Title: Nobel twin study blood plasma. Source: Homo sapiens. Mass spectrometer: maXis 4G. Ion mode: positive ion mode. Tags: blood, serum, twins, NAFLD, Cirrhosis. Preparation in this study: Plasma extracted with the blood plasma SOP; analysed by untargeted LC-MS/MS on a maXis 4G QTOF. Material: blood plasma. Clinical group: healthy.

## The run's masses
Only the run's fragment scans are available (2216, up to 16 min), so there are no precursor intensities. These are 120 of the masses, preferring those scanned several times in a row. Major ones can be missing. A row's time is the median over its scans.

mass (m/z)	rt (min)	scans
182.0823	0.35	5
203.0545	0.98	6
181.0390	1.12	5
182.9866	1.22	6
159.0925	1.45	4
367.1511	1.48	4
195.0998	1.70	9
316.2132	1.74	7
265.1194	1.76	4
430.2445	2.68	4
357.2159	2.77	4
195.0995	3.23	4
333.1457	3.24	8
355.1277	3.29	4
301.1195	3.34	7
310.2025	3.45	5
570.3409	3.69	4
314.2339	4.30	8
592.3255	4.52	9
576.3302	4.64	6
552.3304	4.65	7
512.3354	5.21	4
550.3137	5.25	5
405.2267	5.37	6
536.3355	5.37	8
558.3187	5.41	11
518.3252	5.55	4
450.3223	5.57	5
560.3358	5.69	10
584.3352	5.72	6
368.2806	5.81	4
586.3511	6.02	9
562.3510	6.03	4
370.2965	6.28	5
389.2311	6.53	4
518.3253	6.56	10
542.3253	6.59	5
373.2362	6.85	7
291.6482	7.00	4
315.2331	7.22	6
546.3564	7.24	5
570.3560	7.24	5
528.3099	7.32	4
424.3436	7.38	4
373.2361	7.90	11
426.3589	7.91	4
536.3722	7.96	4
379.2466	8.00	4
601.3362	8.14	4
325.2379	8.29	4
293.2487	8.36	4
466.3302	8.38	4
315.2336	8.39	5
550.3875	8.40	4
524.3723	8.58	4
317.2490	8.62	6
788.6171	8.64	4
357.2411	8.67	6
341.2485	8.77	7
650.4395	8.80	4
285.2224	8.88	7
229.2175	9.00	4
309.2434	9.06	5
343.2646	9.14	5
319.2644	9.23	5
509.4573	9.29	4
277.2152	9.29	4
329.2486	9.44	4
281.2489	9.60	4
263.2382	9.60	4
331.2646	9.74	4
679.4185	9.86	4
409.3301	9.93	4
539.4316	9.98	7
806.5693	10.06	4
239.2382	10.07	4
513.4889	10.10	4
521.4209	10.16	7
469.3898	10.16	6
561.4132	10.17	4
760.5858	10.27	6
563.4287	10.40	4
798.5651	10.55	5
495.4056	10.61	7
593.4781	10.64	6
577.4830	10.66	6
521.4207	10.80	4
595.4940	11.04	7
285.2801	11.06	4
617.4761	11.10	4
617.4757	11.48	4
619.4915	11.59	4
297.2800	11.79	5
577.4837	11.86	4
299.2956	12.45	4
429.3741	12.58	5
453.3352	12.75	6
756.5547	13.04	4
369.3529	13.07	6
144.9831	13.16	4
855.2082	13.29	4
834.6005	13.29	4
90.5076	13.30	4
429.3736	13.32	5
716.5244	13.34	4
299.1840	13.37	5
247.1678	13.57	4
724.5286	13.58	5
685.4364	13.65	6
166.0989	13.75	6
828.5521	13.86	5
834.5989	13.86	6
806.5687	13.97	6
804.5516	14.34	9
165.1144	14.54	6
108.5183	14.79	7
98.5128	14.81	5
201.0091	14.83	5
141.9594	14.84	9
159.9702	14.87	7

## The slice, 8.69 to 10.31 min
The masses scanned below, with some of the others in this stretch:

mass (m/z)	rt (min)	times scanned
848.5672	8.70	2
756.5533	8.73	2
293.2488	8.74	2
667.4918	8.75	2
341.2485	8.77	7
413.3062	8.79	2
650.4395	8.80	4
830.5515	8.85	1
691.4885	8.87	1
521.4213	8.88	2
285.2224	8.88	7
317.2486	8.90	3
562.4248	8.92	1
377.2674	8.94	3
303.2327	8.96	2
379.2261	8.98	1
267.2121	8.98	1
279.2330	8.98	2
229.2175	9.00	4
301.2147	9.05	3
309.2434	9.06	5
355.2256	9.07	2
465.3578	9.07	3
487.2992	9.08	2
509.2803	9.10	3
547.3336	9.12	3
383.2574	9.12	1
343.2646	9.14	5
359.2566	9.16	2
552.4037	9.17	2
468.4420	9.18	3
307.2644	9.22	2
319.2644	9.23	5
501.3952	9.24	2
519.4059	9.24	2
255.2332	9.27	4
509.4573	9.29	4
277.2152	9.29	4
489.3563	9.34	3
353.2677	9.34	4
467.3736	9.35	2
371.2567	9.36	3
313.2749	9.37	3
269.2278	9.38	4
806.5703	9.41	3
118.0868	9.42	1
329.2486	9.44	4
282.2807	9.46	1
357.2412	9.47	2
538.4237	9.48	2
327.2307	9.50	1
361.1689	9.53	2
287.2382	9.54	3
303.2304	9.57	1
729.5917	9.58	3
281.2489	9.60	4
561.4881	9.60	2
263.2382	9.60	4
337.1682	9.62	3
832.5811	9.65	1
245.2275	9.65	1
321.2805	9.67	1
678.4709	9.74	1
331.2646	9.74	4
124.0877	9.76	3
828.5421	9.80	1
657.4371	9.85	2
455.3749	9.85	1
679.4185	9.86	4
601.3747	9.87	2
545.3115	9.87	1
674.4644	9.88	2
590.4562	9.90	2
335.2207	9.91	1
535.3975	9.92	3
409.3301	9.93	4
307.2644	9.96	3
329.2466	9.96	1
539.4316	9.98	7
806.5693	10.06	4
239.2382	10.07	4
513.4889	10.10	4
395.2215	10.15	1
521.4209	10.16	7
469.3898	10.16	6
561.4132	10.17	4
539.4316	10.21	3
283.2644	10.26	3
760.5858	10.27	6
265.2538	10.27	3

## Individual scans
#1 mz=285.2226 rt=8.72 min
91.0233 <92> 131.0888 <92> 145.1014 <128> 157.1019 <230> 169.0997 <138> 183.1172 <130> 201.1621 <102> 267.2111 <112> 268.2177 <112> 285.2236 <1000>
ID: Composition C20H29O+; not identified further.

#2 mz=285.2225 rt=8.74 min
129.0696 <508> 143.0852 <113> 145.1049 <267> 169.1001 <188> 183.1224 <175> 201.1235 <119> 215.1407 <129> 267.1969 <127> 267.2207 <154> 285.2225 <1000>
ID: Ion formula probably C20H29O+.

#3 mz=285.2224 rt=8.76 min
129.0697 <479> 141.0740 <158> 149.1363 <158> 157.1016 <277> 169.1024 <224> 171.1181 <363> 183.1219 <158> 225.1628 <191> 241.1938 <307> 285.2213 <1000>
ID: Composition C20H29O+; not identified further.

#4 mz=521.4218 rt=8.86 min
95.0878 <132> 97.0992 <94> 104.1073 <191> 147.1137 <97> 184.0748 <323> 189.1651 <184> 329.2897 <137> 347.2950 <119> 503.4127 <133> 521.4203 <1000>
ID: Precursor loses H2O to 503.4127. Small ions: 104.1073 C5H14NO+.

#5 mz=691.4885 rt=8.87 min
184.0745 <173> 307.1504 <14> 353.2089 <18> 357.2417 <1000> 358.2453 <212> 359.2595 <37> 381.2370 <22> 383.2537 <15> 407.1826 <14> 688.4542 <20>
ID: Ion formula probably C42H68NaO6+.

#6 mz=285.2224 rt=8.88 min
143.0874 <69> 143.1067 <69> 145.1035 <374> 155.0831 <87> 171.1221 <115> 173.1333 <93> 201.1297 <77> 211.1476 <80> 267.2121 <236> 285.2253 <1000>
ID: Precursor loses H2O to 267.2121. Small ions: 173.1333 C13H17+.

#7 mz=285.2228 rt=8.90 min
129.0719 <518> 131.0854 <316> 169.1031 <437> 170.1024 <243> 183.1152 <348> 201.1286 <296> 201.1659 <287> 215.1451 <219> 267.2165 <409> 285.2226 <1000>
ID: Ion formula probably C20H29O+.

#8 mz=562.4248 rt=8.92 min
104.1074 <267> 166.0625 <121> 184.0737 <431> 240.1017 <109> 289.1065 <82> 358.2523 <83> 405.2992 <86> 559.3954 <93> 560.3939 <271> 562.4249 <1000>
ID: Ion formula probably C30H61NO6P+.

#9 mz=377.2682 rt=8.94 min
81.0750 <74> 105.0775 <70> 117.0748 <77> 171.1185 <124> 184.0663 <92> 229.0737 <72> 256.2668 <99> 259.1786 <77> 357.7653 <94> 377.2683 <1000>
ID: Ion formula probably C23H37O4+.

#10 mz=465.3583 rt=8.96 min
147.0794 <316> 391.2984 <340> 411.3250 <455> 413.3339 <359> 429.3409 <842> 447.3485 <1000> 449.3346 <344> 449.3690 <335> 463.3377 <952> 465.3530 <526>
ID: Precursor loses H2O to 447.3485, 3 H2O to 411.3250.

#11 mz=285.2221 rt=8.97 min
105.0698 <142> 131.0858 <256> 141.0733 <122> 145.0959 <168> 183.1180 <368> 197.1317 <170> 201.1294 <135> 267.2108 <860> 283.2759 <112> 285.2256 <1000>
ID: Precursor loses H2O to 267.2108. Ranked ion formulas (unconfirmed): C20H29O+, score 0.94. If C20H29O+: fragment formulas: 267.2108 C20H27+, 201.1294 C14H17O+, 197.1317 C15H17+, 183.1180 C14H15+, 131.0858 C10H11+, 105.0698 C8H9+.

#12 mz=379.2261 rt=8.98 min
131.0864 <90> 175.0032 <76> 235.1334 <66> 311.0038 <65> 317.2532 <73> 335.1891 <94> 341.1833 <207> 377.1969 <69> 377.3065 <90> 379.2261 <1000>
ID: Ion formula probably C21H31F3NaO+. Another ion of the same compound would help confirm this.

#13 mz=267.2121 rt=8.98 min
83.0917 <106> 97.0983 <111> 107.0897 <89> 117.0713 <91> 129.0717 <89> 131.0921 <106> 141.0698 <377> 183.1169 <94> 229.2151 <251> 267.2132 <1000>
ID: Composition C20H27+; not identified further. Another ion of the same compound would help confirm this.

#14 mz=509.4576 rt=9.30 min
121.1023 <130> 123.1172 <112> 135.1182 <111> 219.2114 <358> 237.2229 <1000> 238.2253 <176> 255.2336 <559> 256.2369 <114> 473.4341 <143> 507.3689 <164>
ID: Composition C32H61O4+; not identified further.
Peak formulas, by exact mass: m/z 121.1023 C9H13+; m/z 123.1172 C9H15+; m/z 135.1182 C10H15+; m/z 219.2114 C16H27+; m/z 237.2229 C16H29O+; m/z 255.2336 C16H31O2+; m/z 473.4341 C32H57O2+ (2 H2O lost)

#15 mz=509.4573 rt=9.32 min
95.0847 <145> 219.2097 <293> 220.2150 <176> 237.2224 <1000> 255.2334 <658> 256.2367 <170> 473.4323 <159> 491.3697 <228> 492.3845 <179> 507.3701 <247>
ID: Composition C32H61O4+; not identified further.
Peak formulas, by exact mass: m/z 95.0847 C7H11+; m/z 219.2097 C16H27+; m/z 237.2224 C16H29O+; m/z 255.2334 C16H31O2+

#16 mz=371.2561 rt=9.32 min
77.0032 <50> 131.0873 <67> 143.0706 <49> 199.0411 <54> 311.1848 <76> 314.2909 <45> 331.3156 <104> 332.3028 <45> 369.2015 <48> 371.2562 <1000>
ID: Small ions: 131.0873 C10H11+.

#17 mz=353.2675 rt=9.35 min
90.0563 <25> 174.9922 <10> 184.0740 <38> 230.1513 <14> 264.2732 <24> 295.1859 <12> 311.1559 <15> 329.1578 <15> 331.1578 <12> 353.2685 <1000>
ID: Small ions: 90.0563 C3H8NO2+.

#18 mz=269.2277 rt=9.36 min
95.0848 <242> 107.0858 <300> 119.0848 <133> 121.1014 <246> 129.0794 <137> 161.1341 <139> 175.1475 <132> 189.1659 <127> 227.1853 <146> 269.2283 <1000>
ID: Composition C20H29+; not identified further.
Peak formulas, by exact mass: m/z 95.0848 C7H11+ (C13H18 lost); m/z 107.0858 C8H11+ (C12H18 lost); m/z 119.0848 C9H11+ (C11H18 lost); m/z 121.1014 C9H13+ (C11H16 lost); m/z 161.1341 C12H17+ (C8H12 lost); m/z 175.1475 C13H19+ (C7H10 lost); m/z 189.1659 C14H21+ (C6H8 lost); m/z 269.2283 precursor

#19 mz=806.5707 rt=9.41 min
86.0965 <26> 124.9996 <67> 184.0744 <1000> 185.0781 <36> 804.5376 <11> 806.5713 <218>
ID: phosphatidylcholine; PC 38:6; C46H80NO8P; [M+H]+.
Peak formulas, by exact mass: m/z 124.9996 C2H6O4P+; m/z 184.0744 C5H15NO4P+; m/z 806.5713 precursor

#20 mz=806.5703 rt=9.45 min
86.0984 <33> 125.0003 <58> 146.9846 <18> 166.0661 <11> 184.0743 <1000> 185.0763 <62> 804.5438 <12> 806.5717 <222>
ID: Fragments are those of a phosphatidylcholine. Mass fits PC 38:6, C46H80NO8P, as [M+H]+.
Peak formulas, by exact mass: m/z 125.0003 C2H6O4P+; m/z 184.0743 C5H15NO4P+; m/z 806.5717 precursor

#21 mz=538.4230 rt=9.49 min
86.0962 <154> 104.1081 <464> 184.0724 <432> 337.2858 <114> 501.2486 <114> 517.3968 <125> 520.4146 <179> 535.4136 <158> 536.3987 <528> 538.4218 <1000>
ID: Ion formula probably C28H61NO6P+.

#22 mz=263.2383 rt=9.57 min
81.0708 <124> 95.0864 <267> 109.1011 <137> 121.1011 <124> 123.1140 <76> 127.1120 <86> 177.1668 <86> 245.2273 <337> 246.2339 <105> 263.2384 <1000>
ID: Composition C18H31O+; not identified further. May be an in-source fragment.
Peak formulas, by exact mass: m/z 81.0708 C6H9+ (C12H22O lost); m/z 95.0864 C7H11+ (C11H20O lost); m/z 109.1011 C8H13+ (C10H18O lost); m/z 121.1011 C9H13+ (C9H18O lost); m/z 127.1120 C8H15O+ (C10H16 lost); m/z 245.2273 C18H29+ (H2O lost); m/z 263.2384 precursor

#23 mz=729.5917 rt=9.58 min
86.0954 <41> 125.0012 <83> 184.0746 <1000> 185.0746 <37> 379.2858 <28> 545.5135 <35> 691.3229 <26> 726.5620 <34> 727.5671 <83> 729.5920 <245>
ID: SM 36:2;O2, C41H81N2O6P, [M+H]+; sphingomyelin by its class-specific fragments. Sum composition; the individual chains are not resolved.
Peak formulas, by exact mass: m/z 86.0954 C5H12N+; m/z 125.0012 C2H6O4P+; m/z 184.0746 C5H15NO4P+; m/z 729.5920 precursor

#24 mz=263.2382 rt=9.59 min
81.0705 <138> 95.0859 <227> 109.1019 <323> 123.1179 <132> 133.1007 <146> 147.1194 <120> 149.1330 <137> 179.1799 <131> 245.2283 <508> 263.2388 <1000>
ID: Composition C18H31O+; not identified further. Likely class: Fatty Acyls. May be an in-source fragment.
Peak formulas, by exact mass: m/z 81.0705 C6H9+ (C12H22O lost); m/z 95.0859 C7H11+ (C11H20O lost); m/z 109.1019 C8H13+ (C10H18O lost); m/z 123.1179 C9H15+ (C9H16O lost); m/z 133.1007 C10H13+ (C8H18O lost); m/z 149.1330 C11H17+ (C7H14O lost); m/z 179.1799 C13H23+ (C5H8O lost); m/z 245.2283 C18H29+ (H2O lost); m/z 263.2388 precursor

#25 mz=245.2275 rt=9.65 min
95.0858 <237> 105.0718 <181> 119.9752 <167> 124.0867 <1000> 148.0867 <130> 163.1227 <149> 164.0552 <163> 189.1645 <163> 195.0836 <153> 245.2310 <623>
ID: Precursor loses C4H8 to 189.1645. Small ions: 95.0858 C7H11+.

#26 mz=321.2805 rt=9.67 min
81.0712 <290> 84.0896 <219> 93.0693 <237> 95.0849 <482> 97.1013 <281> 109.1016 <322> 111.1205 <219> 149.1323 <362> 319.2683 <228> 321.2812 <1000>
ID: Composition C21H37O2+; not identified further.

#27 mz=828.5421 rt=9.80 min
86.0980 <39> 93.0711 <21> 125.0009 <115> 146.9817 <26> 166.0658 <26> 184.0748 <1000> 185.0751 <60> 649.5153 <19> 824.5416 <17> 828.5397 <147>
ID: Likely the lipid PC 36:5;O3 (C44H78NO11P, [M+H]+).
Peak formulas, by exact mass: m/z 125.0009 C2H6O4P+; m/z 184.0748 C5H15NO4P+; m/z 828.5397 precursor

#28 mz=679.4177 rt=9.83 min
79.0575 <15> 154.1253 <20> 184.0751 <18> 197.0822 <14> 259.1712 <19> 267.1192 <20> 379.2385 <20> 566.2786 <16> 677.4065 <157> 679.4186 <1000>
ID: Ion formula probably C39H60NaO8+. A better scan would help confirm this.

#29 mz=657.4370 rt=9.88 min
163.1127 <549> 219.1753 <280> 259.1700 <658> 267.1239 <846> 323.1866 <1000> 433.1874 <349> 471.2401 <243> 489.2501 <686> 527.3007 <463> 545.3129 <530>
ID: Tentatively CC(C)(C)c1cc(CCC(=O)OCC(CO)(CO)COC(=O)CCc2cc(C(C)(C)C)c(O)c(C(C)(C)C)c2)cc(C(C)(C)C)c1O (C39H60O8, [M+H]+).
Peak formulas, by exact mass: m/z 163.1127 C11H15O+; m/z 219.1753 C15H23O+; m/z 259.1700 C17H23O2+; m/z 267.1239 C14H19O5+; m/z 323.1866 C18H27O5+; m/z 433.1874 C23H29O8+; m/z 471.2401 C27H35O7+ (C12H26O lost); m/z 489.2501 C27H37O8+ (C12H24 lost); m/z 527.3007 C31H43O7+ (C8H18O lost); m/z 545.3129 C31H45O8+ (C8H16 lost)
Ranked candidates for C39H60O8 [M+H]+: 0.59 CC(C)(C)c1cc(CCC(=O)OCC(CO)(CO)COC(=O)CCc2cc(C(C)(C)C)c(O)c(C(C)(C)C)c2)cc(C(C)(C)C)c1O; 0.04 CC(C)(C)c1cc(CCC(=O)OCC(C)(COC(=O)CCc2cc(C(C)(C)C)c(O)c(C(C)(C)C)c2)C(O)O)cc(C(C)(C)C)c1O; 0.37 something else

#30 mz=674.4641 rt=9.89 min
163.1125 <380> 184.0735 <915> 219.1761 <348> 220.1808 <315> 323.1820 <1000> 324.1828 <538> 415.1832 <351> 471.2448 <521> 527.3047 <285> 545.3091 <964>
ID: Appears at about the same time as scan 29, and the two masses fit one molecule, C39H60O8, as [M+H]+ there and [M+NH4]+ here. Without that clue: No confident match or formula.

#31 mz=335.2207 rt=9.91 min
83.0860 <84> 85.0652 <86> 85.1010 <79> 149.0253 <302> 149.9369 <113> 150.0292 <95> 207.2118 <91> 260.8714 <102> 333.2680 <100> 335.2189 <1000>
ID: Small ions: 85.1010 C6H13+, 83.0860 C6H11+.

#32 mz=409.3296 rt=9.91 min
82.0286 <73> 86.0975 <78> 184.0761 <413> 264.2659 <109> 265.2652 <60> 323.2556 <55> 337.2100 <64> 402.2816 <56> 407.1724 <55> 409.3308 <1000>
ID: Small ions: 86.0975 C5H12N+.

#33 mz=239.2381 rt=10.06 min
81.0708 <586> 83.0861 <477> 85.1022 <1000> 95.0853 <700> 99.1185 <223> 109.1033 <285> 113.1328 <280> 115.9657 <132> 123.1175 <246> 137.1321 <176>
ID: Ion formula probably C16H31O+. May be an in-source fragment.
Peak formulas, by exact mass: m/z 81.0708 C6H9+ (C10H22O lost); m/z 83.0861 C6H11+ (C10H20O lost); m/z 85.1022 C6H13+ (C10H18O lost); m/z 95.0853 C7H11+ (C9H20O lost); m/z 99.1185 C7H15+ (C9H16O lost); m/z 113.1328 C8H17+ (C8H14O lost); m/z 123.1175 C9H15+ (C7H16O lost); m/z 137.1321 C10H17+ (C6H14O lost)

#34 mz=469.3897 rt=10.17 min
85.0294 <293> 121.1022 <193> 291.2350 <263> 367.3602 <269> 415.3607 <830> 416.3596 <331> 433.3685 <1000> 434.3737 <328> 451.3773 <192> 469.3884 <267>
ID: Ion formula probably C28H53O5+.
Peak formulas, by exact mass: m/z 85.0294 C4H5O2+; m/z 121.1022 C9H13+; m/z 367.3602 C24H47O2+ (C4H6O3 lost); m/z 415.3607 C28H47O2+ (3 H2O lost); m/z 433.3685 C28H49O3+ (2 H2O lost); m/z 451.3773 C28H51O4+ (H2O lost); m/z 469.3884 precursor

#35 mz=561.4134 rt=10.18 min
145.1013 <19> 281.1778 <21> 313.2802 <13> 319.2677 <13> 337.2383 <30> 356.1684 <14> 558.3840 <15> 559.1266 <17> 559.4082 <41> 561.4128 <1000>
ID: Ion formula probably C32H58NaO6+. Another ion of the same compound would help confirm this.

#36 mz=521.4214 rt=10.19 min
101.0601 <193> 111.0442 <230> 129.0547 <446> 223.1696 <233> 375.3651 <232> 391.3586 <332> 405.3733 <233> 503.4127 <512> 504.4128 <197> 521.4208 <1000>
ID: Ion formula probably C32H57O5+. A better scan would help confirm this.
Peak formulas, by exact mass: m/z 101.0601 C5H9O2+; m/z 111.0442 C6H7O2+; m/z 129.0547 C6H9O3+; m/z 223.1696 C14H23O2+; m/z 375.3651 C26H47O+ (C6H10O4 lost); m/z 391.3586 C26H47O2+ (C6H10O3 lost); m/z 405.3733 C27H49O2+ (C5H8O3 lost); m/z 503.4127 C32H55O4+ (H2O lost); m/z 521.4208 precursor

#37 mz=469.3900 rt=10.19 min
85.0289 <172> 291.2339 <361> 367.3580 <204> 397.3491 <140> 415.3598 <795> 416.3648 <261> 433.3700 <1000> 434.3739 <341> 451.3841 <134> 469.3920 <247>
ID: Ion formula probably C28H53O5+.
Peak formulas, by exact mass: m/z 85.0289 C4H5O2+; m/z 367.3580 C24H47O2+ (C4H6O3 lost); m/z 397.3491 C28H45O+; m/z 415.3598 C28H47O2+ (3 H2O lost); m/z 433.3700 C28H49O3+ (2 H2O lost); m/z 469.3920 precursor

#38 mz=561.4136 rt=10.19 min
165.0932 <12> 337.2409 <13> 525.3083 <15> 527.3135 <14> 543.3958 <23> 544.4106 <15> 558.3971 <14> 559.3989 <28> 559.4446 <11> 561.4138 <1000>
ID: Ion formula probably C32H58NaO6+. Another ion of the same compound would help confirm this.

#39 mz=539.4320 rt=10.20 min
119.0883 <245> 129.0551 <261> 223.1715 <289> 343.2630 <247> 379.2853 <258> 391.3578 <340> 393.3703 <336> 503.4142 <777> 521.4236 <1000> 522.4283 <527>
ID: Ion formula probably C32H59O6+.
Peak formulas, by exact mass: m/z 129.0551 C6H9O3+; m/z 223.1715 C14H23O2+; m/z 379.2853 C23H39O4+ (C9H20O2 lost); m/z 391.3578 C26H47O2+ (C6H12O4 lost); m/z 503.4142 C32H55O4+ (2 H2O lost); m/z 521.4236 C32H57O5+ (H2O lost)
Ranked candidates for C32H58O6 [M+H]+: 0.21 13,20-dioxodotriacontanedioic acid, O=C(O)CCCCCCCCCCCC(=O)CCCCCCC(=O)CCCCCCCCCCCC(=O)O; 0.79 something else

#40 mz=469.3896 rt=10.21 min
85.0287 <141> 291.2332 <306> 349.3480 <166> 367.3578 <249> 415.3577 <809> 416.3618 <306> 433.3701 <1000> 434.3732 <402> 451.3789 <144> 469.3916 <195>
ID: Ion formula probably C28H53O5+.
Peak formulas, by exact mass: m/z 85.0287 C4H5O2+; m/z 349.3480 C24H45O+ (C4H8O4 lost); m/z 367.3578 C24H47O2+ (C4H6O3 lost); m/z 415.3577 C28H47O2+ (3 H2O lost); m/z 433.3701 C28H49O3+ (2 H2O lost); m/z 451.3789 C28H51O4+ (H2O lost); m/z 469.3916 precursor

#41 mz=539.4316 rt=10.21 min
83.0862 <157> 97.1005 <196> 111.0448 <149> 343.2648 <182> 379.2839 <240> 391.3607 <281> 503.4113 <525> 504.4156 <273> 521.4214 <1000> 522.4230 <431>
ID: Ion formula probably C32H59O6+.
Peak formulas, by exact mass: m/z 83.0862 C6H11+; m/z 97.1005 C7H13+; m/z 111.0448 C6H7O2+; m/z 379.2839 C23H39O4+ (C9H20O2 lost); m/z 391.3607 C26H47O2+ (C6H12O4 lost); m/z 503.4113 C32H55O4+ (2 H2O lost); m/z 521.4214 C32H57O5+ (H2O lost)
Ranked candidates for C32H58O6 [M+H]+: 0.19 13,20-dioxodotriacontanedioic acid, O=C(O)CCCCCCCCCCCC(=O)CCCCCCC(=O)CCCCCCCCCCCC(=O)O; 0.81 something else

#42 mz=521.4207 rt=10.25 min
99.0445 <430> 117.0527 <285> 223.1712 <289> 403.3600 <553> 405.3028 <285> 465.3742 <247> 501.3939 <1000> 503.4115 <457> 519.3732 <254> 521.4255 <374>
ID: Ion formula probably C32H57O5+. A better scan would help confirm this.

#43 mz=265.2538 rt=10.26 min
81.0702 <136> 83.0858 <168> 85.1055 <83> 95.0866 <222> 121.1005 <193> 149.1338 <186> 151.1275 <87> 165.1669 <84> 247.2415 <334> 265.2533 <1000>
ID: Composition C18H33O+; not identified further. A better scan would help confirm this.

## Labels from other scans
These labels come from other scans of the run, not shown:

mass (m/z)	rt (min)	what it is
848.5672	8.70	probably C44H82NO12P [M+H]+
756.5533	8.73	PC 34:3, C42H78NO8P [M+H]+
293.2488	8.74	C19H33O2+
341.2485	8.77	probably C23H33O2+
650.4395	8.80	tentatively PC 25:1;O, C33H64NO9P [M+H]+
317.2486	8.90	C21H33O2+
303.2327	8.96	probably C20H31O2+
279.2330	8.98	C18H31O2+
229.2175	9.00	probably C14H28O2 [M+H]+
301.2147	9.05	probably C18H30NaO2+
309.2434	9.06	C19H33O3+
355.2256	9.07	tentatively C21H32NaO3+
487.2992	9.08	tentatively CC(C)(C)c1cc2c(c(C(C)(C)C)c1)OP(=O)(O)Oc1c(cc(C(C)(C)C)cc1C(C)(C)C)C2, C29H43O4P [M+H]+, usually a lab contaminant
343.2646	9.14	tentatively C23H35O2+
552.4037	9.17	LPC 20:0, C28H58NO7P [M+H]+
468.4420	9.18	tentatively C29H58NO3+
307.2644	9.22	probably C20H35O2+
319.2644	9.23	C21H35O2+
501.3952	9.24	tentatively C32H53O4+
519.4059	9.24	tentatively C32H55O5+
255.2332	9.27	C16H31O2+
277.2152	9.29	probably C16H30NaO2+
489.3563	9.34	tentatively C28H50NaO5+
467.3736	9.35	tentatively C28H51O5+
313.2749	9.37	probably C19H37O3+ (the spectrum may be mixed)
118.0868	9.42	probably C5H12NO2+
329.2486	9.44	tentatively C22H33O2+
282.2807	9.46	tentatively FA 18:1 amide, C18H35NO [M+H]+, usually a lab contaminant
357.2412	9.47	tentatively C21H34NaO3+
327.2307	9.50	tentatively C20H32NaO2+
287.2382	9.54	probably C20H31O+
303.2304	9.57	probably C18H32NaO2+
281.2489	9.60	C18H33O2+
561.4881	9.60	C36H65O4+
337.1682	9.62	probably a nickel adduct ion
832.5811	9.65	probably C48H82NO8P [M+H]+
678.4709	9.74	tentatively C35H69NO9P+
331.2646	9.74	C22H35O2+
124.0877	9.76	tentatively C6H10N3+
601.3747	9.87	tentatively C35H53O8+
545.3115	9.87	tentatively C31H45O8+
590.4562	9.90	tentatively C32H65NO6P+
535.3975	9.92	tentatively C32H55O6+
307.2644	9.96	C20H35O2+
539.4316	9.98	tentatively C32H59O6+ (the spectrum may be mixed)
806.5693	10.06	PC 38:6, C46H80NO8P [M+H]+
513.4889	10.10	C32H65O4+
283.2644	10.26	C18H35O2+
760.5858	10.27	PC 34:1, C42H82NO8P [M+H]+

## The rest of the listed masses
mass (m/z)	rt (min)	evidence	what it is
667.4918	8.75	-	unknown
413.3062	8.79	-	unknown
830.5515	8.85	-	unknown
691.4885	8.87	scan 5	tentatively C42H68NaO6+
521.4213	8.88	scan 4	unknown
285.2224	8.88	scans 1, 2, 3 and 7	probably C20H29O+
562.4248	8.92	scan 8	tentatively C30H61NO6P+
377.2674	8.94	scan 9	tentatively C23H37O4+
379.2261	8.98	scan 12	tentatively C21H31F3NaO+
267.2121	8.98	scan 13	probably C20H27+
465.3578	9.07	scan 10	unknown
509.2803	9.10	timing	probably [M+Na]+ of the molecule that gives 487.2992 (C29H43O4P), usually a lab contaminant
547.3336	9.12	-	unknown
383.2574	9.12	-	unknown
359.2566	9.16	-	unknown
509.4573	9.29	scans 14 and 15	C32H61O4+
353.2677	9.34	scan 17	unknown
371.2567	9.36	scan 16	unknown
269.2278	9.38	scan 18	C20H29+
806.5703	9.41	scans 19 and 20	PC 38:6, C46H80NO8P [M+H]+
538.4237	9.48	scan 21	tentatively C28H61NO6P+
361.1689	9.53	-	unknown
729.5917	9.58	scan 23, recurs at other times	SM 36:2;O2, C41H81N2O6P [M+H]+ (perhaps background, or a peak's tail)
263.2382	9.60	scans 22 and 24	C18H31O+
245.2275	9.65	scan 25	unknown
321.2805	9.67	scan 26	probably C21H37O2+
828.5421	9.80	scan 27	likely PC 36:5;O3, C44H78NO11P [M+H]+
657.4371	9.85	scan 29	tentatively CC(C)(C)c1cc(CCC(=O)OCC(CO)(CO)COC(=O)CCc2cc(C(C)(C)C)c(O)c(C(C)(C)C)c2)cc(C(C)(C)C)c1O, C39H60O8 [M+H]+, usually a lab contaminant
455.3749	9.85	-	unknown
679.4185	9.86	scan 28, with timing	probably [M+Na]+ of the molecule that gives 657.4371 (C39H60O8), usually a lab contaminant
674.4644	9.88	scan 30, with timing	probably [M+NH4]+ of the molecule that gives 657.4371 (C39H60O8), usually a lab contaminant
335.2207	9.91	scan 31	unknown
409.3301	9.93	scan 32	unknown
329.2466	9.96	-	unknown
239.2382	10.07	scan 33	tentatively C16H31O+
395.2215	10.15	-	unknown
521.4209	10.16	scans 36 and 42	tentatively C32H57O5+
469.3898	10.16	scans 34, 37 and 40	tentatively C28H53O5+
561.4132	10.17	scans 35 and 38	tentatively C32H58NaO6+
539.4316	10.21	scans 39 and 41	tentatively C32H59O6+
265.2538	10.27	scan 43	probably C18H33O+

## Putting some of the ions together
- At 9.08 min, 2 masses probably come from one molecule, tentatively CC(C)(C)c1cc2c(c(C(C)(C)C)c1)OP(=O)(O)Oc1c(cc(C(C)(C)C)cc1C(C)(C)C)C2 (C29H43O4P), usually a lab contaminant: 487.2992 [M+H]+ and 509.2803 [M+Na]+.
- At 9.85 min, 3 masses probably come from one molecule, tentatively CC(C)(C)c1cc(CCC(=O)OCC(CO)(CO)COC(=O)CCc2cc(C(C)(C)C)c(O)c(C(C)(C)C)c2)cc(C(C)(C)C)c1O (C39H60O8), usually a lab contaminant: 657.4371 [M+H]+, 679.4185 [M+Na]+ and 674.4644 [M+NH4]+.